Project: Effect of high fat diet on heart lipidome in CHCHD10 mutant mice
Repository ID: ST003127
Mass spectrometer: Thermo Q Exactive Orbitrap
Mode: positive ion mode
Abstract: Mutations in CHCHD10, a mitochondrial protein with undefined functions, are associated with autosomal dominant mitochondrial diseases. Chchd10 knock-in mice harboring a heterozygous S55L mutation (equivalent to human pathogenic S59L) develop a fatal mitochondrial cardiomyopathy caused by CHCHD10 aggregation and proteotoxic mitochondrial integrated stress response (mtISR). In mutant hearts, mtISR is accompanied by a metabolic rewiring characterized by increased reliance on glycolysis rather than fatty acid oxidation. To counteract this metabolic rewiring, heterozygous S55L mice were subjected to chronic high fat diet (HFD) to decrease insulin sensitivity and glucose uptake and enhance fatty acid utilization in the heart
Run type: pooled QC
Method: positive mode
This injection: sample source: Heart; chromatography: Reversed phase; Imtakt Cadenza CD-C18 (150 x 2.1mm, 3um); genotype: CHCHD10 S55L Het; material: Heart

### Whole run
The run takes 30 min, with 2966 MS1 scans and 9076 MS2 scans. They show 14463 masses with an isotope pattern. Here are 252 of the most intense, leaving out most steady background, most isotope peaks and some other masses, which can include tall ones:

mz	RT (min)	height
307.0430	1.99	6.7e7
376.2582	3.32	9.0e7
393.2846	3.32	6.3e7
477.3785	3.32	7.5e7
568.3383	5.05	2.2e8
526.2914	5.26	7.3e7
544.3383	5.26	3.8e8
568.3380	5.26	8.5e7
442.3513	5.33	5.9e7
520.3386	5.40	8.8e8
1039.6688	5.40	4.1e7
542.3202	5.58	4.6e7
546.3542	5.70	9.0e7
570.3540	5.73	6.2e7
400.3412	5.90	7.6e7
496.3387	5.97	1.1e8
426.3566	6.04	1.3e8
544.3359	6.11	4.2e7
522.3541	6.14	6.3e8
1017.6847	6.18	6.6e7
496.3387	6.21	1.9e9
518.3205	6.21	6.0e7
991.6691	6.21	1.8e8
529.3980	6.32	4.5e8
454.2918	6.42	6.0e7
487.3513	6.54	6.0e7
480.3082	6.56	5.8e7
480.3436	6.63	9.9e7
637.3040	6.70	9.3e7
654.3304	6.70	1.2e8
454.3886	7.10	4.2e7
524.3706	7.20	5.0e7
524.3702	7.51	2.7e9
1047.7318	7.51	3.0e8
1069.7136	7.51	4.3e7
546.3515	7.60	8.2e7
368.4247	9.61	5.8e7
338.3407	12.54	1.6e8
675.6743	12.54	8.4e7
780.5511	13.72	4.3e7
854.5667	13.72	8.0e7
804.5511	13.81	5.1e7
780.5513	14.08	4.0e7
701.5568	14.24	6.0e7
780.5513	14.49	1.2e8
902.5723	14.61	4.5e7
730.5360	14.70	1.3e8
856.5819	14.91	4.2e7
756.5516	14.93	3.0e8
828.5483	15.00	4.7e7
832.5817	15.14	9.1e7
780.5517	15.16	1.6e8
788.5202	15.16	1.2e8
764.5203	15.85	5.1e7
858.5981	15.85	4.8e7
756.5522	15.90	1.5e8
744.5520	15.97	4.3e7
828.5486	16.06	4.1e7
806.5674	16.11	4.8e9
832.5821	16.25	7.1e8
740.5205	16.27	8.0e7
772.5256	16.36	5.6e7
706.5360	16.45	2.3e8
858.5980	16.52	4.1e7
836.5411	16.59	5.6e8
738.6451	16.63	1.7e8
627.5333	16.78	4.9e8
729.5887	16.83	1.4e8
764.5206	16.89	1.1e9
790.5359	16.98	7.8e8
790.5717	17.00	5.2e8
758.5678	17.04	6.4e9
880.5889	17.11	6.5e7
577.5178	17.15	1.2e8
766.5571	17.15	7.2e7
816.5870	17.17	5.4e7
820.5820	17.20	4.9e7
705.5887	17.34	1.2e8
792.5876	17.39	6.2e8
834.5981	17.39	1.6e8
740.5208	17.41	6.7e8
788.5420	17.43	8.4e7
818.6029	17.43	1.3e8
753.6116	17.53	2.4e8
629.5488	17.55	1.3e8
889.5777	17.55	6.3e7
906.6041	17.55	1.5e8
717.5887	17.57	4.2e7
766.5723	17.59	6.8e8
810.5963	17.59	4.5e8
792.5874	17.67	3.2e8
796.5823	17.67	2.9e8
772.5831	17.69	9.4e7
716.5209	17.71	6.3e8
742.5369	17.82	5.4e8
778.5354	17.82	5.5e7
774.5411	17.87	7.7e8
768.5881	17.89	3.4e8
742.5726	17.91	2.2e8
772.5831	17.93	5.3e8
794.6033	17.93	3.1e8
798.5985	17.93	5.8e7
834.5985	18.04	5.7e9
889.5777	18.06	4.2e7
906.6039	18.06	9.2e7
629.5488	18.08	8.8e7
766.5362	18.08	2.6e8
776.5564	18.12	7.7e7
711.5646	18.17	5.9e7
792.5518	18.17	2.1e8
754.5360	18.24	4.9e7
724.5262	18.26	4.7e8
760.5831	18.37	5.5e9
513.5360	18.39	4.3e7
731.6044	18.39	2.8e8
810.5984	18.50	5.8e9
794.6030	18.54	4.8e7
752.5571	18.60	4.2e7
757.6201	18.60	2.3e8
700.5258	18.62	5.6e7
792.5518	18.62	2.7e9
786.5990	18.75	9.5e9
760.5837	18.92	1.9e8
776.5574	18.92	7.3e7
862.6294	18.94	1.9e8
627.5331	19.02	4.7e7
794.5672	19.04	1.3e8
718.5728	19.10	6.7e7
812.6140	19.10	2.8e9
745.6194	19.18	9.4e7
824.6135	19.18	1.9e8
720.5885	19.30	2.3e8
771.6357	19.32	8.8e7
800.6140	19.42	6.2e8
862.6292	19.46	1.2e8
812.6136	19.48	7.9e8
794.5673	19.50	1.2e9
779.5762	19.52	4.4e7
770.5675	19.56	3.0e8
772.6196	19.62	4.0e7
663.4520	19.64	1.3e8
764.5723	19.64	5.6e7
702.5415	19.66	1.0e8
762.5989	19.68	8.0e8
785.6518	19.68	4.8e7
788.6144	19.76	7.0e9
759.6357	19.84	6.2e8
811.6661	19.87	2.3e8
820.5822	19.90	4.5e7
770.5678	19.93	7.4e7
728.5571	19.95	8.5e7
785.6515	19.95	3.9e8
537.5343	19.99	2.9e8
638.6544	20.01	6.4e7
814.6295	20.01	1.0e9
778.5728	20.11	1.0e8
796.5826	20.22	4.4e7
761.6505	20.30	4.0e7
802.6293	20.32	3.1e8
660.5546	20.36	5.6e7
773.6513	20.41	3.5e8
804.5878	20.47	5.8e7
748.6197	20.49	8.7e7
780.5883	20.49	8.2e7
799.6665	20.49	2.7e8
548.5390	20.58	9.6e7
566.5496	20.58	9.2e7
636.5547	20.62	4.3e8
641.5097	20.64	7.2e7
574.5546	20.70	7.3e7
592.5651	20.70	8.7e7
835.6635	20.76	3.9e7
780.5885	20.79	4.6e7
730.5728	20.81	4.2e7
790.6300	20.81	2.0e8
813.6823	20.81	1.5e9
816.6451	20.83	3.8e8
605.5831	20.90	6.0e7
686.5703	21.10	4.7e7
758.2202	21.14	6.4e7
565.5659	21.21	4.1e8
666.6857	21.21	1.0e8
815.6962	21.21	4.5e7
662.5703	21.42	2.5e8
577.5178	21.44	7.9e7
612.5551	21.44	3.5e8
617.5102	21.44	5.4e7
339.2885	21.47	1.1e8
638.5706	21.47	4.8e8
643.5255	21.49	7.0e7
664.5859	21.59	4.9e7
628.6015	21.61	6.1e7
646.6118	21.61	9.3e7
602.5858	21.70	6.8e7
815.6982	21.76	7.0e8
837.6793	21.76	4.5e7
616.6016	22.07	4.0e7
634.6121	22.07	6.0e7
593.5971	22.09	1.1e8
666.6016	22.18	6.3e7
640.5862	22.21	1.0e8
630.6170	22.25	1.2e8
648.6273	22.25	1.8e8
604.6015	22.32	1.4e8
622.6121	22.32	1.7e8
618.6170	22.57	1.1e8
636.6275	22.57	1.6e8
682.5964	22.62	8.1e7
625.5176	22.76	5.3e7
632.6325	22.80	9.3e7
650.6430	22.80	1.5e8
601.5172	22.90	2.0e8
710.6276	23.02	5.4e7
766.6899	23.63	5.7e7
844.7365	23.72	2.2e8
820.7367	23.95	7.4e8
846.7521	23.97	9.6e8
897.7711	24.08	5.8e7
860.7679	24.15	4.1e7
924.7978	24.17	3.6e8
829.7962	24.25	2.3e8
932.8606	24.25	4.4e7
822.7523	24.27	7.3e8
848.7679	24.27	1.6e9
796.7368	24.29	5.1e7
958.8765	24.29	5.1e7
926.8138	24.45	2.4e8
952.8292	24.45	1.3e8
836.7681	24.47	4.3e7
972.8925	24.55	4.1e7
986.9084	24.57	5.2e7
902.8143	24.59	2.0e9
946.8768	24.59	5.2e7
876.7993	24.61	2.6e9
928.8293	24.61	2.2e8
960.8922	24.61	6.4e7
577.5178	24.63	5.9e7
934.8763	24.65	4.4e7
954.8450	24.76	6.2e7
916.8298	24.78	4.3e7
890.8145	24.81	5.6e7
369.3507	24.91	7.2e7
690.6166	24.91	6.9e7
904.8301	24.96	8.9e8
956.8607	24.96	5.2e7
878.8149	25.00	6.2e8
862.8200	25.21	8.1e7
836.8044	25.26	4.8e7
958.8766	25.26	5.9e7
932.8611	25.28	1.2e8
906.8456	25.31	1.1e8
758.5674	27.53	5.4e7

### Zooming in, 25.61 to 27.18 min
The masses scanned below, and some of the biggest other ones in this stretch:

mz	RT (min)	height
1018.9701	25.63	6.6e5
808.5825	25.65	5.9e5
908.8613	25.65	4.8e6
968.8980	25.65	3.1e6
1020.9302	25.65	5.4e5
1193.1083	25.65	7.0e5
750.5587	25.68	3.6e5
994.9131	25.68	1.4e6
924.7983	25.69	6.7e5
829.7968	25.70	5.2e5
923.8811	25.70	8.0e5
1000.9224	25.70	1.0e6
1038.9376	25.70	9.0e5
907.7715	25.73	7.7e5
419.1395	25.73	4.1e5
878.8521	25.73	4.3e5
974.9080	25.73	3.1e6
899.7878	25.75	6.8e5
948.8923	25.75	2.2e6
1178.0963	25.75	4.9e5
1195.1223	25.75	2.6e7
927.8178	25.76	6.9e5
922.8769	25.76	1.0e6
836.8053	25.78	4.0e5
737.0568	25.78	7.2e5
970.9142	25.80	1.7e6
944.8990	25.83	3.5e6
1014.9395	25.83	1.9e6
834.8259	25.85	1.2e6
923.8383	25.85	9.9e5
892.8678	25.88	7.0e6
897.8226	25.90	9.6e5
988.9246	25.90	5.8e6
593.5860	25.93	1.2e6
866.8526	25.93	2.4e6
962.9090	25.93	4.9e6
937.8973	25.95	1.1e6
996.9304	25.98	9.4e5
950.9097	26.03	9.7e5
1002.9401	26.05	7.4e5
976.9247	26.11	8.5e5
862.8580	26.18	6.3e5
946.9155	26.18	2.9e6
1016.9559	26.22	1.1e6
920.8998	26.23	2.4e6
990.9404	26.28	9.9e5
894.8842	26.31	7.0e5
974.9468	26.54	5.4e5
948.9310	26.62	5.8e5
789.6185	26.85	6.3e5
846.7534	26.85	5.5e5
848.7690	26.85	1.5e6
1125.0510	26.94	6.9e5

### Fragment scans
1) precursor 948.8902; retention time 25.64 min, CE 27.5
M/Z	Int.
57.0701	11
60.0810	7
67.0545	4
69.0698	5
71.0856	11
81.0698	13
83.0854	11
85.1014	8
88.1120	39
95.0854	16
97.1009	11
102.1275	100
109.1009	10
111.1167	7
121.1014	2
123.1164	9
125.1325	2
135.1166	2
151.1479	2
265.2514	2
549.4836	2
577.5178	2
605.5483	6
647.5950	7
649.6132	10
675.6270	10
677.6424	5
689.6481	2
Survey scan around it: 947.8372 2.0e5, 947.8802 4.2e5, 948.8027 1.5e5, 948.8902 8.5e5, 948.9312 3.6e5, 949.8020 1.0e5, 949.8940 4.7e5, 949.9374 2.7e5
Ion formula probably C60H118NO6+. Confidence 0.84.
Annotated peaks:
  57.0701 = C4H9+
  67.0545 = C5H7+
  69.0698 = C5H9+
  71.0856 = C5H11+
  81.0698 = C6H9+
  83.0854 = C6H11+
  85.1014 = C6H13+
  95.0854 = C7H11+
  97.1009 = C7H13+
  109.1009 = C8H13+
  111.1167 = C8H15+
  123.1164 = C9H15+
  605.5483 = C39H73O4+
  647.5950 = C42H79O4+
  649.6132 = C42H81O4+
  675.6270 = C44H83O4+
  677.6424 = C44H85O4+

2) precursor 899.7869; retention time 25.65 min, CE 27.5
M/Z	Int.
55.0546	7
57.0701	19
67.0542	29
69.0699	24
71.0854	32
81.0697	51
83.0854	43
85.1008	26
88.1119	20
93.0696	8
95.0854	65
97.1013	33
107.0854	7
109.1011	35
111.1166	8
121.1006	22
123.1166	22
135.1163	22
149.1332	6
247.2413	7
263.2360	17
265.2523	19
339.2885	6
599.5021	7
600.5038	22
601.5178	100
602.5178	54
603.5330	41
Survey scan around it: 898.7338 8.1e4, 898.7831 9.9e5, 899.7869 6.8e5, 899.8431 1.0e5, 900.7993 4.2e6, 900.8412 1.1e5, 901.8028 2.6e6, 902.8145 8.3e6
Composition C57H104NO6+; not identified further. The selected precursor is its M+1 isotope peak. Confidence 0.92.

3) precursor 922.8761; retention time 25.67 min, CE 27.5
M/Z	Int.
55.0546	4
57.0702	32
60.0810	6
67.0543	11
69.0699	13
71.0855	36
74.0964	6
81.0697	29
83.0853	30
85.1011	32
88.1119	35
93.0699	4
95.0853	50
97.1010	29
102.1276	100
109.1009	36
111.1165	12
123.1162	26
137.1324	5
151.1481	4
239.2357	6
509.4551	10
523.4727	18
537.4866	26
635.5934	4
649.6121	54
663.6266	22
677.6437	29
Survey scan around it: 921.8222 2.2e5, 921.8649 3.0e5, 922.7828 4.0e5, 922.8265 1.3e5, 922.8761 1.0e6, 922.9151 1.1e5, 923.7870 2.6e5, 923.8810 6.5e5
Composition C58H116NO6+; not identified further. Confidence 0.96. Likely class: Glycerolipids.
Annotated peaks:
  55.0546 = C4H7+
  57.0702 = C4H9+
  67.0543 = C5H7+
  69.0699 = C5H9+
  71.0855 = C5H11+
  81.0697 = C6H9+
  83.0853 = C6H11+
  85.1011 = C6H13+
  93.0699 = C7H9+
  95.0853 = C7H11+
  97.1010 = C7H13+
  109.1009 = C8H13+
  111.1165 = C8H15+
  123.1162 = C9H15+
  137.1324 = C10H17+
  151.1481 = C11H19+
  239.2357 = C16H31O+
  509.4551 = C32H61O4+
  523.4727 = C33H63O4+
  537.4866 = C34H65O4+
  649.6121 = C42H81O4+
  663.6266 = C43H83O4+
  677.6437 = C44H85O4+

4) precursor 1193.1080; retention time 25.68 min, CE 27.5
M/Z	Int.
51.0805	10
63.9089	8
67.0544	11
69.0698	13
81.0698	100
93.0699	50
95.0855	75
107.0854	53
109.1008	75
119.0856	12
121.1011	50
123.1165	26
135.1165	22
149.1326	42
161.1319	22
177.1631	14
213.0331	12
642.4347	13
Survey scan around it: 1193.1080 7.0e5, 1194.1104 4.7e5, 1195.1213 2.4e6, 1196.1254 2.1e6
By mass alone: 161.1319 C12H17+, 149.1326 C11H17+, 135.1165 C10H15+, 123.1165 C9H15+, 121.1011 C9H13+, 119.0856 C9H11+, 109.1008 C8H13+, 107.0854 C8H11+, 95.0855 C7H11+, 93.0699 C7H9+, 81.0698 C6H9+, 69.0698 C5H9+, 67.0544 C5H7+. No formula scored well. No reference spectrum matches.

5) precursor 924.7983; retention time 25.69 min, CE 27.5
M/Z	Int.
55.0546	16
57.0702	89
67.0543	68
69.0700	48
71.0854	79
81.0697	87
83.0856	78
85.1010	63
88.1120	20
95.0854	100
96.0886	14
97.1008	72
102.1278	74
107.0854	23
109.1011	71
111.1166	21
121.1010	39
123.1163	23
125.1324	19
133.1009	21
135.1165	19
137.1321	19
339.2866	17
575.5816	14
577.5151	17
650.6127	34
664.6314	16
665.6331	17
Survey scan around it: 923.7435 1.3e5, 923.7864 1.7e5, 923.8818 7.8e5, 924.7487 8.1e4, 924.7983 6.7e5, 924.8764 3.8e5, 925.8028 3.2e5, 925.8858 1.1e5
Composition C59H106NO6+; not identified further. Confidence 0.98. Likely class: Glycerolipids.
Annotated peaks:
  55.0546 = C4H7+
  57.0702 = C4H9+
  67.0543 = C5H7+
  69.0700 = C5H9+
  71.0854 = C5H11+
  81.0697 = C6H9+
  83.0856 = C6H11+
  85.1010 = C6H13+
  95.0854 = C7H11+
  97.1008 = C7H13+
  107.0854 = C8H11+
  109.1011 = C8H13+
  111.1166 = C8H15+
  121.1010 = C9H13+
  123.1163 = C9H15+
  125.1324 = C9H17+
  133.1009 = C10H13+
  135.1165 = C10H15+
  137.1321 = C10H17+

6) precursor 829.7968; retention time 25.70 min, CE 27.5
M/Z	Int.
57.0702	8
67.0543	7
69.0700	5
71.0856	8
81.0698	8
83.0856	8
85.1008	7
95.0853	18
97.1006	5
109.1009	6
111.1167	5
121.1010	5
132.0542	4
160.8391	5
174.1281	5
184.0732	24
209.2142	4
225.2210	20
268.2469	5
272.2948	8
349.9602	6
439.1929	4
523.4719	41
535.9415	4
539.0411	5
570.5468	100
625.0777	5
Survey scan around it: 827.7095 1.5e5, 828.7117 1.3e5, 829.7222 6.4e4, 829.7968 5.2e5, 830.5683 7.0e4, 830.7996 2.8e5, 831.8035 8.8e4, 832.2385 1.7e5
By mass alone: 121.1010 C9H13+, 109.1009 C8H13+, 95.0853 C7H11+, 85.1008 C6H13+, 83.0856 C6H11+, 81.0698 C6H9+, 71.0856 C5H11+, 69.0700 C5H9+, 67.0543 C5H7+, 57.0702 C4H9+. No formula scored well. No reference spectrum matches.

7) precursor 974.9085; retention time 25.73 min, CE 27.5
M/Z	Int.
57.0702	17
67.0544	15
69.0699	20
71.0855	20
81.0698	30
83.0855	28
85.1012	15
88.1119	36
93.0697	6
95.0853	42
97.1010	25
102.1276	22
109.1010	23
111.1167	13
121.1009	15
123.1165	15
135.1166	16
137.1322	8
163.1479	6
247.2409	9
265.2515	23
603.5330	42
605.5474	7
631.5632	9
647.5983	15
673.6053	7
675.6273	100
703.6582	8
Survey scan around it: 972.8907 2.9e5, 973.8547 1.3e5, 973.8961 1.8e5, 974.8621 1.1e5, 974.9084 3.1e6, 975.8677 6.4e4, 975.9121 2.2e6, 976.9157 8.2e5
Composition C62H120NO6+; not identified further. Confidence 0.99.
Annotated peaks:
  57.0702 = C4H9+
  67.0544 = C5H7+
  69.0699 = C5H9+
  71.0855 = C5H11+
  81.0698 = C6H9+
  83.0855 = C6H11+
  85.1012 = C6H13+
  93.0697 = C7H9+
  95.0853 = C7H11+
  97.1010 = C7H13+
  109.1010 = C8H13+
  111.1167 = C8H15+
  121.1009 = C9H13+
  123.1165 = C9H15+
  135.1166 = C10H15+
  137.1322 = C10H17+
  163.1479 = C12H19+
  247.2409 = C18H31+
  265.2515 = C18H33O+
  603.5330 = C39H71O4+
  605.5474 = C39H73O4+
  631.5632 = C41H75O4+
  647.5983 = C42H79O4+
  675.6273 = C44H83O4+
  703.6582 = C46H87O4+

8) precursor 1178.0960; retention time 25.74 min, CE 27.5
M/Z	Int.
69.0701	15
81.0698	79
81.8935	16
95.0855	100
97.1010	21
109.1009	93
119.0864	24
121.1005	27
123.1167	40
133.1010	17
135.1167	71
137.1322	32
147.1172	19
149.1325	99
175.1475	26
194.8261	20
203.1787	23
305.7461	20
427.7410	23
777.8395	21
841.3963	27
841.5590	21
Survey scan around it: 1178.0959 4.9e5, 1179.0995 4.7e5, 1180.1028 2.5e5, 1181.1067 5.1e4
Likely formula C85H140O ([M+H]+, ion C85H141O+). Confidence 0.71.
Annotated peaks:
  69.0701 = C5H9+
  81.0698 = C6H9+
  95.0855 = C7H11+
  97.1010 = C7H13+
  109.1009 = C8H13+
  121.1005 = C9H13+
  123.1167 = C9H15+
  133.1010 = C10H13+
  135.1167 = C10H15+
  137.1322 = C10H17+
  147.1172 = C11H15+
  149.1325 = C11H17+
  175.1475 = C13H19+
  203.1787 = C15H23+
Chance of each structure for C85H140O [M+H]+:
  Dolichol-17, CC(C)=CCCC(C)=CCCC(C)=CCCC(C)=CCCC(C)=CCCC(C)=CCCC(C)=CCCC(C)=CCCC(C)=CCCC(C)=CCCC(C)=CCCC(C)=CCCC(C)=CCCC(C)=CCCC(C)=CCCC(C)=CCCC(C)CCO 49%
  none of these 51%

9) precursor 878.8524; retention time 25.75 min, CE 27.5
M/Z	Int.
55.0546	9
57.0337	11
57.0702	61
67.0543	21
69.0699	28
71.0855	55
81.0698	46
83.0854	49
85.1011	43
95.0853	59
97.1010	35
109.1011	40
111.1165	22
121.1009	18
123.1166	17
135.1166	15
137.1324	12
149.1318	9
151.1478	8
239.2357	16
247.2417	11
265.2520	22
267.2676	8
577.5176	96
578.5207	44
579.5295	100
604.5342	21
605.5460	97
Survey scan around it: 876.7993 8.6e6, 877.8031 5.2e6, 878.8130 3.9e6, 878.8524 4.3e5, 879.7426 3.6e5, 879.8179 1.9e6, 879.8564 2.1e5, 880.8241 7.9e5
By mass alone: 151.1478 C11H19+, 149.1318 C11H17+, 137.1324 C10H17+, 135.1166 C10H15+, 123.1166 C9H15+, 121.1009 C9H13+, 111.1165 C8H15+, 109.1011 C8H13+, 97.1010 C7H13+, 95.0853 C7H11+, 85.1011 C6H13+, 83.0854 C6H11+, 81.0698 C6H9+, 71.0855 C5H11+, 69.0699 C5H9+, 67.0543 C5H7+, 57.0702 C4H9+, 57.0337 C3H5O+, 55.0546 C4H7+. No formula scored well. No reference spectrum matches. The spectrum may be mixed.

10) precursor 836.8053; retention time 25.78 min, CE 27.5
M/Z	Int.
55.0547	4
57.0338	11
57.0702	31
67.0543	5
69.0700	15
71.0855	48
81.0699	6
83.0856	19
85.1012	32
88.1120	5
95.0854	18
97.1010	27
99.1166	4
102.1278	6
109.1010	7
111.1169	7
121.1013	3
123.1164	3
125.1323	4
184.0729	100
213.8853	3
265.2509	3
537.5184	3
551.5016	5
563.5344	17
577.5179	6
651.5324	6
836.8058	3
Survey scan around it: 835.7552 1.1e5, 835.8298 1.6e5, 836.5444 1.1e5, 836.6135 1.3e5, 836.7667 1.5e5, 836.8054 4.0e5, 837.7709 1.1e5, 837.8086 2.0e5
By mass alone: 111.1169 C8H15+, 109.1010 C8H13+, 102.1278 C6H16N+, 97.1010 C7H13+, 95.0854 C7H11+, 88.1120 C5H14N+, 85.1012 C6H13+, 83.0856 C6H11+, 81.0699 C6H9+, 71.0855 C5H11+, 69.0700 C5H9+, 57.0702 C4H9+, 57.0338 C3H5O+. No formula scored well. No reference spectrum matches. The spectrum may be mixed.

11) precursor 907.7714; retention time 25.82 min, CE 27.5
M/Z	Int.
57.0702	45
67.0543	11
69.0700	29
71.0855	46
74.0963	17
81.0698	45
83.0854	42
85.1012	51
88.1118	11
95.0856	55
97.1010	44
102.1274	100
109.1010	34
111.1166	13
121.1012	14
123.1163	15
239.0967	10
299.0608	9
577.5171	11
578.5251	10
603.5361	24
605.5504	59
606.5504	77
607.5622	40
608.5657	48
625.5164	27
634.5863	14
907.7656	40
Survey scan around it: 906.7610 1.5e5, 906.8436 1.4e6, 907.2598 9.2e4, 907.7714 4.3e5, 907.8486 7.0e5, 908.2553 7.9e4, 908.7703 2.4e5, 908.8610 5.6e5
Ion formula probably C57H104NaO6+. Confidence 0.78. The spectrum may be mixed.
Annotated peaks:
  57.0702 = C4H9+
  67.0543 = C5H7+
  69.0700 = C5H9+
  71.0855 = C5H11+
  81.0698 = C6H9+
  83.0854 = C6H11+
  85.1012 = C6H13+
  95.0856 = C7H11+
  97.1010 = C7H13+
  109.1010 = C8H13+
  111.1166 = C8H15+
  121.1012 = C9H13+
  123.1163 = C9H15+
  605.5504 = C39H73O4+
  607.5622 = C37H76NaO4+
  907.7656 = C57H104NaO6+ (precursor)

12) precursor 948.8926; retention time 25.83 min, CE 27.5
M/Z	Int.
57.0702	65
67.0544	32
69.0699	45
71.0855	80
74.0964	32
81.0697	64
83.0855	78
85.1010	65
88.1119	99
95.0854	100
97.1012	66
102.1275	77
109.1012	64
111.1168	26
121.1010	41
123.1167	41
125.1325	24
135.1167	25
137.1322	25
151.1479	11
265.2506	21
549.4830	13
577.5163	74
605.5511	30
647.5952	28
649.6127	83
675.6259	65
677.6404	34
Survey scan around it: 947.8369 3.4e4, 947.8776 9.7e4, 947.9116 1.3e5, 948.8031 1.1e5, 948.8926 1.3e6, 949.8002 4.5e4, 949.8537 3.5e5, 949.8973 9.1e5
Ion formula probably C60H118NO6+. Confidence 0.79.
Annotated peaks:
  57.0702 = C4H9+
  67.0544 = C5H7+
  69.0699 = C5H9+
  71.0855 = C5H11+
  81.0697 = C6H9+
  83.0855 = C6H11+
  85.1010 = C6H13+
  95.0854 = C7H11+
  97.1012 = C7H13+
  109.1012 = C8H13+
  111.1168 = C8H15+
  121.1010 = C9H13+
  123.1167 = C9H15+
  125.1325 = C9H17+
  135.1167 = C10H15+
  137.1322 = C10H17+
  151.1479 = C11H19+
  577.5163 = C37H69O4+
  605.5511 = C39H73O4+
  647.5952 = C42H79O4+
  649.6127 = C42H81O4+
  675.6259 = C44H83O4+

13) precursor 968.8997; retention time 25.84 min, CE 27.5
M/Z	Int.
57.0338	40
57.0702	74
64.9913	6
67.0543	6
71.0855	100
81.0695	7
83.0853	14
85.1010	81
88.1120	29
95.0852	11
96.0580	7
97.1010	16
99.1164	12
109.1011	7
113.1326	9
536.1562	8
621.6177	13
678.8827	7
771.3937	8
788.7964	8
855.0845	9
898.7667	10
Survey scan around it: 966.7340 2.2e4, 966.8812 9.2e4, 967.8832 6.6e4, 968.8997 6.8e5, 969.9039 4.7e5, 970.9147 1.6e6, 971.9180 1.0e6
Ion formula probably C63H118NO5+. Confidence 0.78.
Annotated peaks:
  57.0338 = C3H5O+
  57.0702 = C4H9+
  67.0543 = C5H7+
  71.0855 = C5H11+
  81.0695 = C6H9+
  83.0853 = C6H11+
  85.1010 = C6H13+
  95.0852 = C7H11+
  97.1010 = C7H13+
  99.1164 = C7H15+
  109.1011 = C8H13+
  113.1326 = C8H17+
  621.6177 = C41H81O3+

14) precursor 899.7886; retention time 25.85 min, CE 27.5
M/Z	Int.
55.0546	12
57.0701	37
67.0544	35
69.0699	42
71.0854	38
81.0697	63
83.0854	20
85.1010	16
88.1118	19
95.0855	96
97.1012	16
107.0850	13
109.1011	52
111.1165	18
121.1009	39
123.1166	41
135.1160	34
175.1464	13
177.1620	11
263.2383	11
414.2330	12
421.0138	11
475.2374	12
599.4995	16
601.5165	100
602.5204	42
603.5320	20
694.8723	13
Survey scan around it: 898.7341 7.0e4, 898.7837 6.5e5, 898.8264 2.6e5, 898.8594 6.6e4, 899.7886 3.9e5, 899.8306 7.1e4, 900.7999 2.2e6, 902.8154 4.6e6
Ion formula probably C57H104NO6+.

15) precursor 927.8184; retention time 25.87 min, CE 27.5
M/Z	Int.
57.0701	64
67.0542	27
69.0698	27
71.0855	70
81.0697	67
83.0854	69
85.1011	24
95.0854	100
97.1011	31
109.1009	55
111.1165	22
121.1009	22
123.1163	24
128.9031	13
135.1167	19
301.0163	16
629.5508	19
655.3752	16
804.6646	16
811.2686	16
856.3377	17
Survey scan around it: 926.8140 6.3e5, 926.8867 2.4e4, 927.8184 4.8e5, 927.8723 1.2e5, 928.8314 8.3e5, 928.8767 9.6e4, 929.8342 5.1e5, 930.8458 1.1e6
Ion formula probably C59H108NO6+.

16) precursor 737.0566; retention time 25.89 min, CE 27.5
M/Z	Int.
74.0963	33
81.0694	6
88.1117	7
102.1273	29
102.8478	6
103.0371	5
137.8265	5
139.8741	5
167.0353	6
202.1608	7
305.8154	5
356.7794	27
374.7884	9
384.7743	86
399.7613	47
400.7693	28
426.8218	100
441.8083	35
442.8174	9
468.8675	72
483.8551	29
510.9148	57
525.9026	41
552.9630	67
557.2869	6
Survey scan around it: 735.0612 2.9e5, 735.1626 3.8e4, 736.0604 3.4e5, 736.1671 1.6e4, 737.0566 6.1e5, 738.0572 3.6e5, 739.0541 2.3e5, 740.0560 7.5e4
By mass alone: 102.1273 C6H16N+, 88.1117 C5H14N+, 81.0694 C6H9+, 74.0963 C4H12N+. No formula scored well. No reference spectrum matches.

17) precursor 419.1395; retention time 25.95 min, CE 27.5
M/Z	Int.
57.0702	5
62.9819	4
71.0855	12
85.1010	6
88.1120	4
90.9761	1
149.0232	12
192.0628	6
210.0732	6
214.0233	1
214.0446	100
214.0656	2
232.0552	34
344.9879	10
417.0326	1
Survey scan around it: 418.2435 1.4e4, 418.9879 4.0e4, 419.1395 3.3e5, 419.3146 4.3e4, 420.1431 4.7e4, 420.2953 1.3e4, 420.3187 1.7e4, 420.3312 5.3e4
By mass alone: 85.1010 C6H13+, 71.0855 C5H11+, 57.0702 C4H9+. No formula scored well. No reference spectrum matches.

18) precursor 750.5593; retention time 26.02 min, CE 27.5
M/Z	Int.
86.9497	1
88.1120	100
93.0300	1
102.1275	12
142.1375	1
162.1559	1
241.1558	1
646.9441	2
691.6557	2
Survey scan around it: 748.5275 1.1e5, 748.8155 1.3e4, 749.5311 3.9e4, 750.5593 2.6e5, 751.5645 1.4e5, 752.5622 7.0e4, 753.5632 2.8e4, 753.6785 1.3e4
By mass alone: 102.1275 C6H16N+, 88.1120 C5H14N+. Ranked ion formulas (unconfirmed): C54H72NO+, score 0.22. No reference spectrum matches.

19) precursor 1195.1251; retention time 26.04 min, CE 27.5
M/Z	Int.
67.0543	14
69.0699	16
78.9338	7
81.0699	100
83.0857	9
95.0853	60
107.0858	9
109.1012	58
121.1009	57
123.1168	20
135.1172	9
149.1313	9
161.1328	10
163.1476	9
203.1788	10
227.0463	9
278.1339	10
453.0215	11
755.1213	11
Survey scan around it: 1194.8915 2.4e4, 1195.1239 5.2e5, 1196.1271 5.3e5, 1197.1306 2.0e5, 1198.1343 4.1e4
This mass peaks at the same time as that of scan 8, and the two masses fit one molecule, C85H140O, as [M+H]+ there and [M+NH4]+ here. From this scan alone: By mass alone: 163.1476 C12H19+, 161.1328 C12H17+, 135.1172 C10H15+, 123.1168 C9H15+, 121.1009 C9H13+, 109.1012 C8H13+, 107.0858 C8H11+, 95.0853 C7H11+, 83.0857 C6H11+, 81.0699 C6H9+, 69.0699 C5H9+, 67.0543 C5H7+. No formula scored well. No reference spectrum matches.

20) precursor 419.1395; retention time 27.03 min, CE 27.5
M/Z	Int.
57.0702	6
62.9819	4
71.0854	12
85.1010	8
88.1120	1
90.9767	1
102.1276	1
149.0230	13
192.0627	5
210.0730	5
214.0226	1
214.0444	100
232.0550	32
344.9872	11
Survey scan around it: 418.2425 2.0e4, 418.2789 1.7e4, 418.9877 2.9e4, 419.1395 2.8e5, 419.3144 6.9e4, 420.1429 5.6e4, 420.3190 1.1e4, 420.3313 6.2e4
Ion formula probably C16H21F6N2O4+. The call may need more than this one scan. Confidence 0.60.
Annotated peaks:
  57.0702 = C4H9+
  71.0854 = C5H11+
  85.1010 = C6H13+
  149.0230 = C8H5O3+
  192.0627 = C8H9F3NO+
  232.0550 = C8H8F6N+

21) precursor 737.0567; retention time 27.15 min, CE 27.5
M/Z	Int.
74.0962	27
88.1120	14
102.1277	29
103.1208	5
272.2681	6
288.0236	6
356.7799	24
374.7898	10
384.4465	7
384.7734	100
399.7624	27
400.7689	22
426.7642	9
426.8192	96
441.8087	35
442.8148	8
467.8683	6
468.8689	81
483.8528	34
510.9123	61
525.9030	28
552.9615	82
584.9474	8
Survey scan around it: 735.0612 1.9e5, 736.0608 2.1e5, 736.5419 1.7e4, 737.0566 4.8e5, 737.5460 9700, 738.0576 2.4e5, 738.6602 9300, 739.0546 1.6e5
By mass alone: 102.1277 C6H16N+, 88.1120 C5H14N+, 74.0962 C4H12N+. No formula scored well. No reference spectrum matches.

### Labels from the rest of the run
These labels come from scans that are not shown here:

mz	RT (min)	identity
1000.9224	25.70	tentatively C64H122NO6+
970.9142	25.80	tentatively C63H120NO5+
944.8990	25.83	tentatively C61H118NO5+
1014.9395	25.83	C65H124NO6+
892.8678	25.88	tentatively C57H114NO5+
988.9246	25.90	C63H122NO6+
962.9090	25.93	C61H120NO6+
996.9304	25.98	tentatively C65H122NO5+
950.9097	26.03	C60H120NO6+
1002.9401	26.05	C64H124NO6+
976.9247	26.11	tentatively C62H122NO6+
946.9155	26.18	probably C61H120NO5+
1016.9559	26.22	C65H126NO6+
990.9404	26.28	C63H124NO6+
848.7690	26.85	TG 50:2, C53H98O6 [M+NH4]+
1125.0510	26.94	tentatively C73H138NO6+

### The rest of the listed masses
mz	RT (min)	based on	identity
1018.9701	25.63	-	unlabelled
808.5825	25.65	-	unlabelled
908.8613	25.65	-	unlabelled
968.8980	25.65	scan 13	tentatively C63H118NO5+
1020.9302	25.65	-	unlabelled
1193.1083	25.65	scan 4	unlabelled
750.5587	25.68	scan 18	unlabelled
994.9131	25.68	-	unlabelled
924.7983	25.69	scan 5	C59H106NO6+
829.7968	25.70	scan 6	unlabelled
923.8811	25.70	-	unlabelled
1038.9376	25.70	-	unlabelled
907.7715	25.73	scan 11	tentatively C57H104NaO6+ (the spectrum may be mixed)
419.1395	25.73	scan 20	tentatively C16H21F6N2O4+
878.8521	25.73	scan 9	unlabelled
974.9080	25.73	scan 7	C62H120NO6+
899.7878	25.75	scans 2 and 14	perhaps an isotope peak of C57H104NO6+
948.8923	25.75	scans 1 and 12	tentatively C60H118NO6+
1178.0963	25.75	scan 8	probably C85H140O [M+H]+
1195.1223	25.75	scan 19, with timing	probably [M+NH4]+ of the molecule that gives 1178.0963 (C85H140O)
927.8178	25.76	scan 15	perhaps an isotope peak of C59H108NO6+
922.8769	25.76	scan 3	C58H116NO6+
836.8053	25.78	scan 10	unlabelled
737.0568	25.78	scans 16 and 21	unlabelled
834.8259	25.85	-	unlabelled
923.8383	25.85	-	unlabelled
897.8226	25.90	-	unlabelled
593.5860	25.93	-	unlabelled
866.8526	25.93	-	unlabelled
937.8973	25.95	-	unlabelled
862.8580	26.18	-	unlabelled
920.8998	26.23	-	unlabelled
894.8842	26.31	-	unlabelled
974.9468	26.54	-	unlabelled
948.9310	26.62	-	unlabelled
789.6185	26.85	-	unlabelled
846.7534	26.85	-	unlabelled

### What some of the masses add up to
- At 25.75 min, 2 masses probably come from one molecule, C85H140O: 1178.0963 [M+H]+ and 1195.1223 [M+NH4]+.